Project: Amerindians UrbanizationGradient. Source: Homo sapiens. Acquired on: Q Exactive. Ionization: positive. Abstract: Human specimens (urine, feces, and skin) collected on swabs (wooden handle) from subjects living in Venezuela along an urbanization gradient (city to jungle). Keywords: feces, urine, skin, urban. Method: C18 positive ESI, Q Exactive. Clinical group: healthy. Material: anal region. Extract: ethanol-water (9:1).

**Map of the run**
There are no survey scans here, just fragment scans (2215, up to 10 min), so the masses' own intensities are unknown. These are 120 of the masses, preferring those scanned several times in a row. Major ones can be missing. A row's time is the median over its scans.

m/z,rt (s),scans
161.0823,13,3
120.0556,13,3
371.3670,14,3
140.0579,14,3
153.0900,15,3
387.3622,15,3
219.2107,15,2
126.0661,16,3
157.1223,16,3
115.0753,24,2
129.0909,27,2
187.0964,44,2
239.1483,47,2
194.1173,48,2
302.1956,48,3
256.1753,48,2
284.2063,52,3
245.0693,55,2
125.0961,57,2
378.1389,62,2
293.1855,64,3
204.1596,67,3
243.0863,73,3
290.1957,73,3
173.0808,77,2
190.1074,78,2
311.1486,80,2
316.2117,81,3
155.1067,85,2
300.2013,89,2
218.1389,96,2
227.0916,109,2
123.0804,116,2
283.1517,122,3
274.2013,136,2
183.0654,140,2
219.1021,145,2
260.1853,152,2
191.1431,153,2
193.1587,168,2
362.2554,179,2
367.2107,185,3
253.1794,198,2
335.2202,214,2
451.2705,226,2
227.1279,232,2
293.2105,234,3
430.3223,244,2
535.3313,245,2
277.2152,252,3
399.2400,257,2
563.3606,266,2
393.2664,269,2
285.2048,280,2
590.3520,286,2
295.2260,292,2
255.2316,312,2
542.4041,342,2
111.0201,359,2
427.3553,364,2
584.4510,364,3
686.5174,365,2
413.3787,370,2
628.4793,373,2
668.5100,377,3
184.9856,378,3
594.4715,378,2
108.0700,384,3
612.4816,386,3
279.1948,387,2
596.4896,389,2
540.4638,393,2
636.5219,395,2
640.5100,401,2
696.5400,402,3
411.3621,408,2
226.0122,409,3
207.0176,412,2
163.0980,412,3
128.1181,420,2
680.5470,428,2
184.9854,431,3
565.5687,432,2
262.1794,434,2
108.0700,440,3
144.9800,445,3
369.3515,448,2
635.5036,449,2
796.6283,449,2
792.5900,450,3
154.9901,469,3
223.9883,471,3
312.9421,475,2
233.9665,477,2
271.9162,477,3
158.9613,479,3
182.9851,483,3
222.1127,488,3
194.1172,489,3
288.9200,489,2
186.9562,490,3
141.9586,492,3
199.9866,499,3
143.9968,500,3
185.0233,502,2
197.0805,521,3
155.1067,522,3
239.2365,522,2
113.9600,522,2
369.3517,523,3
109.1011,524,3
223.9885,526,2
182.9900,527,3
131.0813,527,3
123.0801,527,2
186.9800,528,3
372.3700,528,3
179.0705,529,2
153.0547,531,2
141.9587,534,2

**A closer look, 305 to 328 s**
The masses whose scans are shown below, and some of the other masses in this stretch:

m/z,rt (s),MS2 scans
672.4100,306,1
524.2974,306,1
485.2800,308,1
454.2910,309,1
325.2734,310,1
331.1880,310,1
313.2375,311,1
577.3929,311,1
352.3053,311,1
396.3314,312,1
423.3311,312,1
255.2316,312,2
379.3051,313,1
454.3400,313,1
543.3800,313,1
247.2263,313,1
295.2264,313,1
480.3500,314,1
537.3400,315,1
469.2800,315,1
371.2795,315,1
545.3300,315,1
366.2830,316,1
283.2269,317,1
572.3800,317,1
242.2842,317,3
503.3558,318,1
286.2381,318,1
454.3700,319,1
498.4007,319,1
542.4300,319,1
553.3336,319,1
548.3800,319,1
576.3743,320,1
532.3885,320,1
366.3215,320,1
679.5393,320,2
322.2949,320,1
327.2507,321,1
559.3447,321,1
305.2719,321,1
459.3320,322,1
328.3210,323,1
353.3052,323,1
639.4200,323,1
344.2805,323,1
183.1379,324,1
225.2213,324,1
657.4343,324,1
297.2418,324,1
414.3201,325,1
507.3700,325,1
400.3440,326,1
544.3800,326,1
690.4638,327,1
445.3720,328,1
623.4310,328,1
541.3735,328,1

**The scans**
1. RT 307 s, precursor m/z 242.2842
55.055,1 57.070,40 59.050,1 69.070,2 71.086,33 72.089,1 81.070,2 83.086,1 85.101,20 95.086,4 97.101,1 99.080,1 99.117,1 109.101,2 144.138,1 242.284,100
Ion formula C16H36N+; adduct and structure open. Estimated probability 1.00. Class: Organonitrogen compounds.
Fragment ions:
  242.284 C16H36N+ precursor
  85.101 C6H13+
  71.086 C5H11+
  69.070 C5H9+
  57.070 C4H9+

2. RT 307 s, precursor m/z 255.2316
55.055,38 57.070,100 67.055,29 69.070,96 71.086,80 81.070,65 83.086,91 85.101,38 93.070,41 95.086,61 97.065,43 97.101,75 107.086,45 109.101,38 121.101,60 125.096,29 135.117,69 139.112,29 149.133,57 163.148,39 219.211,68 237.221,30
Ion formula C16H31O2+; adduct and structure open. Estimated probability 1.00. Class: Fatty Acyls.
Fragment ions:
  237.221 C16H29O+ (loss of H2O)
  219.211 C16H27+ (loss of 2 H2O)
  139.112 C9H15O+
  135.117 C10H15+
  109.101 C8H13+
  107.086 C8H11+
  97.101 C7H13+
  97.065 C6H9O+
  95.086 C7H11+
  93.070 C7H9+
  85.101 C6H13+
  83.086 C6H11+
  81.070 C6H9+
  71.086 C5H11+
  69.070 C5H9+
  67.055 C5H7+
  57.070 C4H9+
  55.055 C4H7+

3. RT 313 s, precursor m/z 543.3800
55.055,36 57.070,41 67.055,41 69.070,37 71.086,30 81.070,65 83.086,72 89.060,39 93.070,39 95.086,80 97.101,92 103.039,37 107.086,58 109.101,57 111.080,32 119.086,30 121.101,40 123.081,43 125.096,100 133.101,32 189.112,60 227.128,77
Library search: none. Formula candidates: C30H56O6P+, score 0.52; C32H51N2O5+, score 0.29. The first would be C30H55O6P as [M+H]+. If C30H56O6P+: assigned ions: 119.086 C9H11+, 111.080 C7H11O+, 109.101 C8H13+, 107.086 C8H11+, 103.039 C4H7O3+, 97.101 C7H13+, 95.086 C7H11+, 93.070 C7H9+, 83.086 C6H11+, 81.070 C6H9+, 71.086 C5H11+, 69.070 C5H9+, 67.055 C5H7+, 57.070 C4H9+, 55.055 C4H7+.

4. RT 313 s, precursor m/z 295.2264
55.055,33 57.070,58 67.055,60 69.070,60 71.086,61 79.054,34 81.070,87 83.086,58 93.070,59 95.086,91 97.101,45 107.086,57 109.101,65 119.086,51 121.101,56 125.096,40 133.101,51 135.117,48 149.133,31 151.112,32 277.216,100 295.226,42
Ion formula C18H31O3+; adduct and structure open. Estimated probability 1.00.
Fragment ions:
  295.226 C18H31O3+ precursor
  277.216 C18H29O2+ (loss of H2O)
  151.112 C10H15O+
  149.133 C11H17+
  135.117 C10H15+
  119.086 C9H11+
  109.101 C8H13+
  107.086 C8H11+
  97.101 C7H13+
  95.086 C7H11+
  93.070 C7H9+
  83.086 C6H11+
  81.070 C6H9+
  79.054 C6H7+
  71.086 C5H11+
  69.070 C5H9+
  67.055 C5H7+
  57.070 C4H9+
  55.055 C4H7+

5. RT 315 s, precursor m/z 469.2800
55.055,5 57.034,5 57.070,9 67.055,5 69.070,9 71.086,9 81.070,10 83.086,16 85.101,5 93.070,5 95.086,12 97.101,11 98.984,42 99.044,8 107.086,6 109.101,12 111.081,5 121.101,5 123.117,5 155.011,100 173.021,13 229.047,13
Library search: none. No confident formula. Fragments with one fitting formula: 109.101 C8H13+, 107.086 C8H11+, 97.101 C7H13+, 95.086 C7H11+, 85.101 C6H13+, 83.086 C6H11+, 81.070 C6H9+, 71.086 C5H11+, 69.070 C5H9+, 67.055 C5H7+, 57.070 C4H9+, 57.034 C3H5O+.

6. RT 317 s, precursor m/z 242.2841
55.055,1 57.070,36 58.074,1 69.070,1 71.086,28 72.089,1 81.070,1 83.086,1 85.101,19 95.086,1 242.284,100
Ion formula C16H36N+; adduct and structure open. Estimated probability 1.00.
Fragment ions:
  242.284 C16H36N+ precursor
  85.101 C6H13+
  71.086 C5H11+
  57.070 C4H9+

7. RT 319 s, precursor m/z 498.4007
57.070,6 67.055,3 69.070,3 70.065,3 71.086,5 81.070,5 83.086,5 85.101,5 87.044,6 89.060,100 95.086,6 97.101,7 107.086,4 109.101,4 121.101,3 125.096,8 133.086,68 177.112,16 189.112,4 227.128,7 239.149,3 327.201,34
[M+NH4]+ of C25H52O8; a weak lead is CCCCCCCCCCCOCCOCCOCCOCCOCCOCCOCCO or something close to it. Estimated probability 0.52.
Fragment ions:
  327.201 C14H31O8+
  227.128 C12H19O4+
  189.112 C9H17O4+
  177.112 C8H17O4+
  109.101 C8H13+
  97.101 C7H13+
  95.086 C7H11+
  89.060 C4H9O2+
  87.044 C4H7O2+
  85.101 C6H13+
  83.086 C6H11+
  81.070 C6H9+
  71.086 C5H11+
  57.070 C4H9+

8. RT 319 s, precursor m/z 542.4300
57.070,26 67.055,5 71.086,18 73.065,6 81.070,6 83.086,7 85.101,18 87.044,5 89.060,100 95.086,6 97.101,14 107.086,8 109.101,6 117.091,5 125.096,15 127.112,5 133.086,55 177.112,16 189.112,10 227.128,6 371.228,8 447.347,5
[M+NH4]+ of C27H56O9; a weak lead is CCCCCCCCCCCOCCOCCOCCOCCOCCOCCOCCOCCO or something close to it. Estimated probability 0.52.
Possible structures for C27H56O9 [M+NH4]+ (probability):
  CCCCCCCCCCCOCCOCCOCCOCCOCCOCCOCCOCCO, p=0.42
  something else, p=0.58
Fragment ions:
  371.228 C16H35O9+
  227.128 C12H19O4+
  189.112 C9H17O4+
  177.112 C8H17O4+
  127.112 C8H15O+
  117.091 C6H13O2+
  109.101 C8H13+
  107.086 C8H11+
  97.101 C7H13+
  95.086 C7H11+
  89.060 C4H9O2+
  87.044 C4H7O2+
  85.101 C6H13+
  83.086 C6H11+
  81.070 C6H9+
  73.065 C4H9O+
  71.086 C5H11+
  67.055 C5H7+
  57.070 C4H9+

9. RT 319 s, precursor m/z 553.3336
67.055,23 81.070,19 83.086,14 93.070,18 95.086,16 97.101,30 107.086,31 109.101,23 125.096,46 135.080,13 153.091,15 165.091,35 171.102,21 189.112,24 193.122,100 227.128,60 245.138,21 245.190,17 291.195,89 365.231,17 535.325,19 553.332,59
Best ion formula, uncertain: C28H50NaO9+.
Fragment ions:
  553.332 C28H50NaO9+ precursor
  535.325 C28H48NaO8+ (loss of H2O)
  291.195 C18H27O3+
  245.190 C17H25O+
  245.138 C12H21O5+
  227.128 C12H19O4+
  193.122 C12H17O2+
  189.112 C9H17O4+
  171.102 C9H15O3+
  165.091 C10H13O2+
  153.091 C9H13O2+
  135.080 C9H11O+
  109.101 C8H13+
  107.086 C8H11+
  97.101 C7H13+
  95.086 C7H11+
  93.070 C7H9+
  83.086 C6H11+
  81.070 C6H9+
  67.055 C5H7+

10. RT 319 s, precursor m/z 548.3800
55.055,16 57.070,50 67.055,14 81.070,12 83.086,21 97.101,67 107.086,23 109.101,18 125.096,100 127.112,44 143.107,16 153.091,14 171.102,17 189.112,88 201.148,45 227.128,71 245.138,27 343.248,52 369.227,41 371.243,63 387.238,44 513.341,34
Best ion formula, uncertain: C28H54NO9+.
Fragment ions:
  513.341 C28H49O8+ (loss of H2O + NH3)
  387.238 C20H35O7+
  371.243 C20H35O6+
  343.248 C19H35O5+
  245.138 C12H21O5+
  227.128 C12H19O4+
  201.148 C11H21O3+
  189.112 C9H17O4+
  171.102 C9H15O3+
  153.091 C9H13O2+
  143.107 C8H15O2+
  127.112 C8H15O+
  109.101 C8H13+
  107.086 C8H11+
  97.101 C7H13+
  83.086 C6H11+
  81.070 C6H9+
  67.055 C5H7+
  57.070 C4H9+
  55.055 C4H7+

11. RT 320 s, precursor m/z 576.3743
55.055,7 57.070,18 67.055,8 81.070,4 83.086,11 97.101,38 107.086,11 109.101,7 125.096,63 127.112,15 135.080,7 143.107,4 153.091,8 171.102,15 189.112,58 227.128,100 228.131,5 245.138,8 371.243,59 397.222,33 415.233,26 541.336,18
Best ion formula, uncertain: C29H54NO10+.
Fragment ions:
  541.336 C29H49O9+ (loss of H2O + NH3)
  415.233 C21H35O8+
  371.243 C20H35O6+
  245.138 C12H21O5+
  227.128 C12H19O4+
  189.112 C9H17O4+
  171.102 C9H15O3+
  153.091 C9H13O2+
  143.107 C8H15O2+
  135.080 C9H11O+
  127.112 C8H15O+
  109.101 C8H13+
  107.086 C8H11+
  97.101 C7H13+
  83.086 C6H11+
  81.070 C6H9+
  67.055 C5H7+
  57.070 C4H9+
  55.055 C4H7+

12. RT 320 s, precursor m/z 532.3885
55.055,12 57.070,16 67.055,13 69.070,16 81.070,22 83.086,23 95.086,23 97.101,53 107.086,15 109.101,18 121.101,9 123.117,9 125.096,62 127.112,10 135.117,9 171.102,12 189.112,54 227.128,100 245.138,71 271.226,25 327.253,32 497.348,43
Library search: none. No confident formula. Fragments with one fitting formula: 135.117 C10H15+, 123.117 C9H15+, 109.101 C8H13+, 107.086 C8H11+, 97.101 C7H13+, 95.086 C7H11+, 83.086 C6H11+, 81.070 C6H9+, 69.070 C5H9+, 67.055 C5H7+, 57.070 C4H9+, 55.055 C4H7+.

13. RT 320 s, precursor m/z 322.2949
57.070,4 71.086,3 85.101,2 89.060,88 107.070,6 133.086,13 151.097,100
[M+NH4]+ of C17H36O4; probably 2-[2-(2-undecoxyethoxy)ethoxy]ethanol, CCCCCCCCCCCOCCOCCOCCO or a near isomer. Estimated probability 0.71.
Fragment ions:
  151.097 C6H15O4+
  107.070 C4H11O3+

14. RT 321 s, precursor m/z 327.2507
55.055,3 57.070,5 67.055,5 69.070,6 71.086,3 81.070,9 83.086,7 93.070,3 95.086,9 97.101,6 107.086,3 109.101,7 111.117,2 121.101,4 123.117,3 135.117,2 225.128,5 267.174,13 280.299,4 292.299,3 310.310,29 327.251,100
Comes out with scan 13, and together they fit one molecule, C17H36O4, as [M+NH4]+ there and [M+Na]+ here. The ion is then C17H36NaO4+.
Fragment ions:
  327.251 C17H36NaO4+ precursor
  135.117 C10H15+
  123.117 C9H15+
  111.117 C8H15+
  109.101 C8H13+
  107.086 C8H11+
  97.101 C7H13+
  95.086 C7H11+
  93.070 C7H9+
  83.086 C6H11+
  81.070 C6H9+
  71.086 C5H11+
  69.070 C5H9+
  67.055 C5H7+
  57.070 C4H9+
  55.055 C4H7+

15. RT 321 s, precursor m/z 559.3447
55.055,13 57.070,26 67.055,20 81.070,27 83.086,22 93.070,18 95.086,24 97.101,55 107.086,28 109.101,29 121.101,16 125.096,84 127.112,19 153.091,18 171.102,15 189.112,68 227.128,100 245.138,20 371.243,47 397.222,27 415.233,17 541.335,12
Best ion formula, uncertain: C29H51O10+.
Fragment ions:
  541.335 C29H49O9+ (loss of H2O)
  415.233 C21H35O8+
  397.222 C21H33O7+
  371.243 C20H35O6+
  245.138 C12H21O5+
  227.128 C12H19O4+
  189.112 C9H17O4+
  171.102 C9H15O3+
  153.091 C9H13O2+
  127.112 C8H15O+
  109.101 C8H13+
  107.086 C8H11+
  97.101 C7H13+
  95.086 C7H11+
  93.070 C7H9+
  83.086 C6H11+
  81.070 C6H9+
  67.055 C5H7+
  57.070 C4H9+
  55.055 C4H7+

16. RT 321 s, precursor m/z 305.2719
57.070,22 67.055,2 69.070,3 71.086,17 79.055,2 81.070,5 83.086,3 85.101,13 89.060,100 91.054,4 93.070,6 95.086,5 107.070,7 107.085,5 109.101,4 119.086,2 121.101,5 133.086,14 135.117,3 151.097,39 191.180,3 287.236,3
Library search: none. No confident formula. Fragments with one fitting formula: 95.086 C7H11+, 93.070 C7H9+, 89.060 C4H9O2+, 85.101 C6H13+, 71.086 C5H11+, 57.070 C4H9+.

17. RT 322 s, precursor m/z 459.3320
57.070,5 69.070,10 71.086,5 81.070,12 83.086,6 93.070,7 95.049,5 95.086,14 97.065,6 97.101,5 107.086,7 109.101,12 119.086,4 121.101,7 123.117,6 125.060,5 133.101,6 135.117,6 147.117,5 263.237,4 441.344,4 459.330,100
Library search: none. Formula candidates: C25H47O7+, score 0.75. The first would be C25H46O7 as [M+H]+. If C25H47O7+: assigned product ions: 263.237 C18H31O+, 147.117 C11H15+, 135.117 C10H15+, 125.060 C7H9O2+, 123.117 C9H15+, 119.086 C9H11+, 109.101 C8H13+, 107.086 C8H11+, 97.101 C7H13+, 97.065 C6H9O+, 95.086 C7H11+, 95.049 C6H7O+, 93.070 C7H9+, 83.086 C6H11+, 81.070 C6H9+, 71.086 C5H11+, 69.070 C5H9+, 57.070 C4H9+.

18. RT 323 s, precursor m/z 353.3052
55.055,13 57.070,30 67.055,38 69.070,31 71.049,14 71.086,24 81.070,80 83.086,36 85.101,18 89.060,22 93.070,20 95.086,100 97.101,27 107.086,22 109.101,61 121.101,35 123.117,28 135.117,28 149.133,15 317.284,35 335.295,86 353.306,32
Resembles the [M+H]+ spectrum of FA 18:2;O (m/z 297.2424); the precursor differs by +C4H8. Ion C22H41O3+, neutral C22H40O3. Probably C4H8 more (longer chain); the site is not known. The scaffold is a hypothesis.
Fragment ions:
  353.306 C22H41O3+ precursor
  335.295 C22H39O2+ (loss of H2O)
  317.284 C22H37O+ (loss of 2 H2O)
  149.133 C11H17+
  135.117 C10H15+
  123.117 C9H15+
  109.101 C8H13+
  107.086 C8H11+
  97.101 C7H13+
  95.086 C7H11+
  93.070 C7H9+
  85.101 C6H13+
  83.086 C6H11+
  81.070 C6H9+
  71.086 C5H11+
  71.049 C4H7O+
  69.070 C5H9+
  67.055 C5H7+
  57.070 C4H9+
  55.055 C4H7+

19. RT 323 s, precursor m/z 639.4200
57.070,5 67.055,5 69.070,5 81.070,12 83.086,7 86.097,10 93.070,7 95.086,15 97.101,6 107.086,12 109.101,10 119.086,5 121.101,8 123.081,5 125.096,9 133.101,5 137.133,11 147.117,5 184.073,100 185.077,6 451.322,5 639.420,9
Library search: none. No confident formula. Fragments with one fitting formula: 137.133 C10H17+, 119.086 C9H11+, 109.101 C8H13+, 107.086 C8H11+, 97.101 C7H13+, 95.086 C7H11+, 93.070 C7H9+, 86.097 C5H12N+, 83.086 C6H11+, 81.070 C6H9+, 69.070 C5H9+, 67.055 C5H7+.

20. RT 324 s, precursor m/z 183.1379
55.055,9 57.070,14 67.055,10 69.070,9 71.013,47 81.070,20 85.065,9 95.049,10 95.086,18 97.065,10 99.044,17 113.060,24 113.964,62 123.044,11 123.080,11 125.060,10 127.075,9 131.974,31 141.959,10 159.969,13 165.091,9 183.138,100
Ion C11H19O2+, likely [M+H]+ of C11H18O2; structure open. Estimated probability 0.74.
Fragment ions:
  183.138 C11H19O2+ precursor
  127.075 C7H11O2+ (loss of C4H8)
  125.060 C7H9O2+ (loss of C4H10)
  113.060 C6H9O2+ (loss of C5H10)
  99.044 C5H7O2+ (loss of C6H12)
  97.065 C6H9O+ (loss of C5H10O)
  95.086 C7H11+ (loss of C4H8O2)
  95.049 C6H7O+ (loss of C5H12O)
  85.065 C5H9O+ (loss of C6H10O)
  81.070 C6H9+
  71.013 C3H3O2+
  69.070 C5H9+
  67.055 C5H7+
  57.070 C4H9+
  55.055 C4H7+

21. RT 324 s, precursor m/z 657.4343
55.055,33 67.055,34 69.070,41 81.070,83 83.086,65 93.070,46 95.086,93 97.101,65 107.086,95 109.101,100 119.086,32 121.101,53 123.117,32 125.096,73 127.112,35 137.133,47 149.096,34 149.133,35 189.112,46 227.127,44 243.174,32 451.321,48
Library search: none. Formula candidates: C39H61O8+, score 0.52; C32H66O11P+, score 0.39. The first would be C39H60O8 as [M+H]+. If C39H61O8+: fragment formulas: 451.321 C30H43O3+, 243.174 C17H23O+, 227.127 C12H19O4+, 189.112 C9H17O4+, 149.133 C11H17+, 149.096 C10H13O+, 137.133 C10H17+, 127.112 C8H15O+, 123.117 C9H15+, 119.086 C9H11+, 109.101 C8H13+, 107.086 C8H11+, 97.101 C7H13+, 95.086 C7H11+, 93.070 C7H9+, 83.086 C6H11+, 81.070 C6H9+, 69.070 C5H9+, 67.055 C5H7+, 55.055 C4H7+.

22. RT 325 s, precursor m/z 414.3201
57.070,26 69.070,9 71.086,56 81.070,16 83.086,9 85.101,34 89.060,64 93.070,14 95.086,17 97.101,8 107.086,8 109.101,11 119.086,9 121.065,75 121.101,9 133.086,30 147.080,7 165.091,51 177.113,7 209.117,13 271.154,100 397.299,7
[M+NH4]+ of C23H40O5; a weak lead is nonoxynol 4, CCCCCCCCCc1ccc(OCCOCCOCCOCCO)cc1 or something close to it. Estimated probability 0.50.
Fragment ions:
  271.154 C14H23O5+
  209.117 C12H17O3+
  165.091 C10H13O2+
  147.080 C10H11O+
  121.065 C8H9O+
  119.086 C9H11+
  109.101 C8H13+
  107.086 C8H11+
  97.101 C7H13+
  95.086 C7H11+
  93.070 C7H9+
  85.101 C6H13+
  83.086 C6H11+
  81.070 C6H9+
  71.086 C5H11+
  69.070 C5H9+
  57.070 C4H9+

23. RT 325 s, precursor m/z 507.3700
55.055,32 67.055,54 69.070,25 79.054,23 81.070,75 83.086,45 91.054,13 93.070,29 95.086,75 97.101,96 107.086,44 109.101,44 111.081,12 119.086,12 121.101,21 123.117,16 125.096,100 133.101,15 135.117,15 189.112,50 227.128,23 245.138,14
Best ion formula, uncertain: C30H51O6+.
Fragment ions:
  245.138 C12H21O5+
  227.128 C12H19O4+
  189.112 C9H17O4+
  135.117 C10H15+
  123.117 C9H15+
  119.086 C9H11+
  111.081 C7H11O+
  109.101 C8H13+
  107.086 C8H11+
  97.101 C7H13+
  95.086 C7H11+
  93.070 C7H9+
  91.054 C7H7+
  83.086 C6H11+
  81.070 C6H9+
  79.054 C6H7+
  69.070 C5H9+
  67.055 C5H7+
  55.055 C4H7+

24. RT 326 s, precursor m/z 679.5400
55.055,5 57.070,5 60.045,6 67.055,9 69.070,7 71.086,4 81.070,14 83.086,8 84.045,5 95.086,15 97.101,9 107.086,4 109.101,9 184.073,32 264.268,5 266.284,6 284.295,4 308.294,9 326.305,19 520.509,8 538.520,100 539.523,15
Ion formula C36H76N2O7P+; adduct and structure open. Estimated probability 0.93.
Fragment ions:
  538.520 C34H68NO3+
  520.509 C34H66NO2+
  326.305 C20H40NO2+
  308.294 C20H38NO+
  284.295 C18H38NO+
  266.284 C18H36N+
  264.268 C18H34N+
  184.073 C5H15NO4P+
  109.101 C8H13+
  107.086 C8H11+
  97.101 C7H13+
  95.086 C7H11+
  84.045 C4H6NO+
  83.086 C6H11+
  81.070 C6H9+
  71.086 C5H11+
  69.070 C5H9+
  67.055 C5H7+
  60.045 C2H6NO+
  57.070 C4H9+
  55.055 C4H7+

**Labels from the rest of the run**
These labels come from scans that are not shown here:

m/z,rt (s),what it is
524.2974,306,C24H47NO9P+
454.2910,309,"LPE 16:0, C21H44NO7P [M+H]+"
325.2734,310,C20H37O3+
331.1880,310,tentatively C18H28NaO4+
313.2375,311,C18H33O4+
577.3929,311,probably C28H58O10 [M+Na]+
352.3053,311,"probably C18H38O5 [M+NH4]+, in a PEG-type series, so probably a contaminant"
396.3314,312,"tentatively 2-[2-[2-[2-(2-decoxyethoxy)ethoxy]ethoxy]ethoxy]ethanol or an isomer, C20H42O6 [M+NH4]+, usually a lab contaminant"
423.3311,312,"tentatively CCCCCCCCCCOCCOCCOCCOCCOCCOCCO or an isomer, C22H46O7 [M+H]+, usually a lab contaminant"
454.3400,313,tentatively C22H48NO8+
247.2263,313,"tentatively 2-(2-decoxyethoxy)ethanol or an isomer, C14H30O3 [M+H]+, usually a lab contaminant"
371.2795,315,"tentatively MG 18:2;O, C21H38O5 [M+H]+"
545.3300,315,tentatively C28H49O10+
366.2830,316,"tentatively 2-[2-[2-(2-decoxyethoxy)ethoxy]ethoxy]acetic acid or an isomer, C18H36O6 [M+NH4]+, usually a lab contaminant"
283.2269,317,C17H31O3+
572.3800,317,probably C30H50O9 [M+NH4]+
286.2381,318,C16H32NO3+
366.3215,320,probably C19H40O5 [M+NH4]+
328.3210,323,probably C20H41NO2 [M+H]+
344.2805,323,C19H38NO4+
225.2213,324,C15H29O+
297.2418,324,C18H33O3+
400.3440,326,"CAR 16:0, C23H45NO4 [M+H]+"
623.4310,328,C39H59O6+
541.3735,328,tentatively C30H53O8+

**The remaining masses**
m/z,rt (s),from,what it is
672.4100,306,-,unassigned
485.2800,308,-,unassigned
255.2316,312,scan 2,C16H31O2+
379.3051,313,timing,"probably [M+H]+ of the molecule that gives 396.3314 (C20H42O6), usually a lab contaminant"
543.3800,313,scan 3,unassigned
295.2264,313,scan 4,C18H31O3+
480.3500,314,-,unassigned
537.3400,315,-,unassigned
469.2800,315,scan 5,unassigned
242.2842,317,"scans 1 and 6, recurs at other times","C16H36N+ (perhaps background, or a peak's tail)"
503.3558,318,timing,"probably [M+Na]+ of the molecule that gives 498.4007 (tentatively CCCCCCCCCCCOCCOCCOCCOCCOCCOCCOCCO or an isomer), usually a lab contaminant"
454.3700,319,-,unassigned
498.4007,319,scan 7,"tentatively CCCCCCCCCCCOCCOCCOCCOCCOCCOCCOCCO or an isomer, C25H52O8 [M+NH4]+, usually a lab contaminant"
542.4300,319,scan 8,"tentatively CCCCCCCCCCCOCCOCCOCCOCCOCCOCCOCCOCCO or an isomer, C27H56O9 [M+NH4]+, usually a lab contaminant"
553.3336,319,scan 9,tentatively C28H50NaO9+
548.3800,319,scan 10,tentatively C28H54NO9+
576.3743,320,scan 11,tentatively C29H54NO10+
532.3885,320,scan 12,unassigned
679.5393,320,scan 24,C36H76N2O7P+
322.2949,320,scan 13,"likely 2-[2-(2-undecoxyethoxy)ethoxy]ethanol or an isomer, C17H36O4 [M+NH4]+, usually a lab contaminant"
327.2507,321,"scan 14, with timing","probably [M+Na]+ of the molecule that gives 322.2949 (likely 2-[2-(2-undecoxyethoxy)ethoxy]ethanol or an isomer), usually a lab contaminant"
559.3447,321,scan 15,tentatively C29H51O10+
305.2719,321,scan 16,unassigned
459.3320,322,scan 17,unassigned
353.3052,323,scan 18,probably C22H40O3 [M+H]+
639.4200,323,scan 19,unassigned
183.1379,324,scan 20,probably C11H18O2 [M+H]+
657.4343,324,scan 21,unassigned
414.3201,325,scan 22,"tentatively nonoxynol 4 or an isomer, C23H40O5 [M+NH4]+, usually a lab contaminant"
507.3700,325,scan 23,tentatively C30H51O6+
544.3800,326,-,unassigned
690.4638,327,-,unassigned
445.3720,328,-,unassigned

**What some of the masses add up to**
- At 312 s, 2 masses probably come from one molecule, tentatively 2-[2-[2-[2-(2-decoxyethoxy)ethoxy]ethoxy]ethoxy]ethanol or an isomer (C20H42O6), usually a lab contaminant: 396.3314 [M+NH4]+ and 379.3051 [M+H]+.
- At 319 s, 2 masses probably come from one molecule, tentatively CCCCCCCCCCCOCCOCCOCCOCCOCCOCCOCCO or an isomer (C25H52O8), usually a lab contaminant: 498.4007 [M+NH4]+ and 503.3558 [M+Na]+.
- At 320 s, 2 masses probably come from one molecule, likely 2-[2-(2-undecoxyethoxy)ethoxy]ethanol or an isomer (C17H36O4), usually a lab contaminant: 322.2949 [M+NH4]+ and 327.2507 [M+Na]+.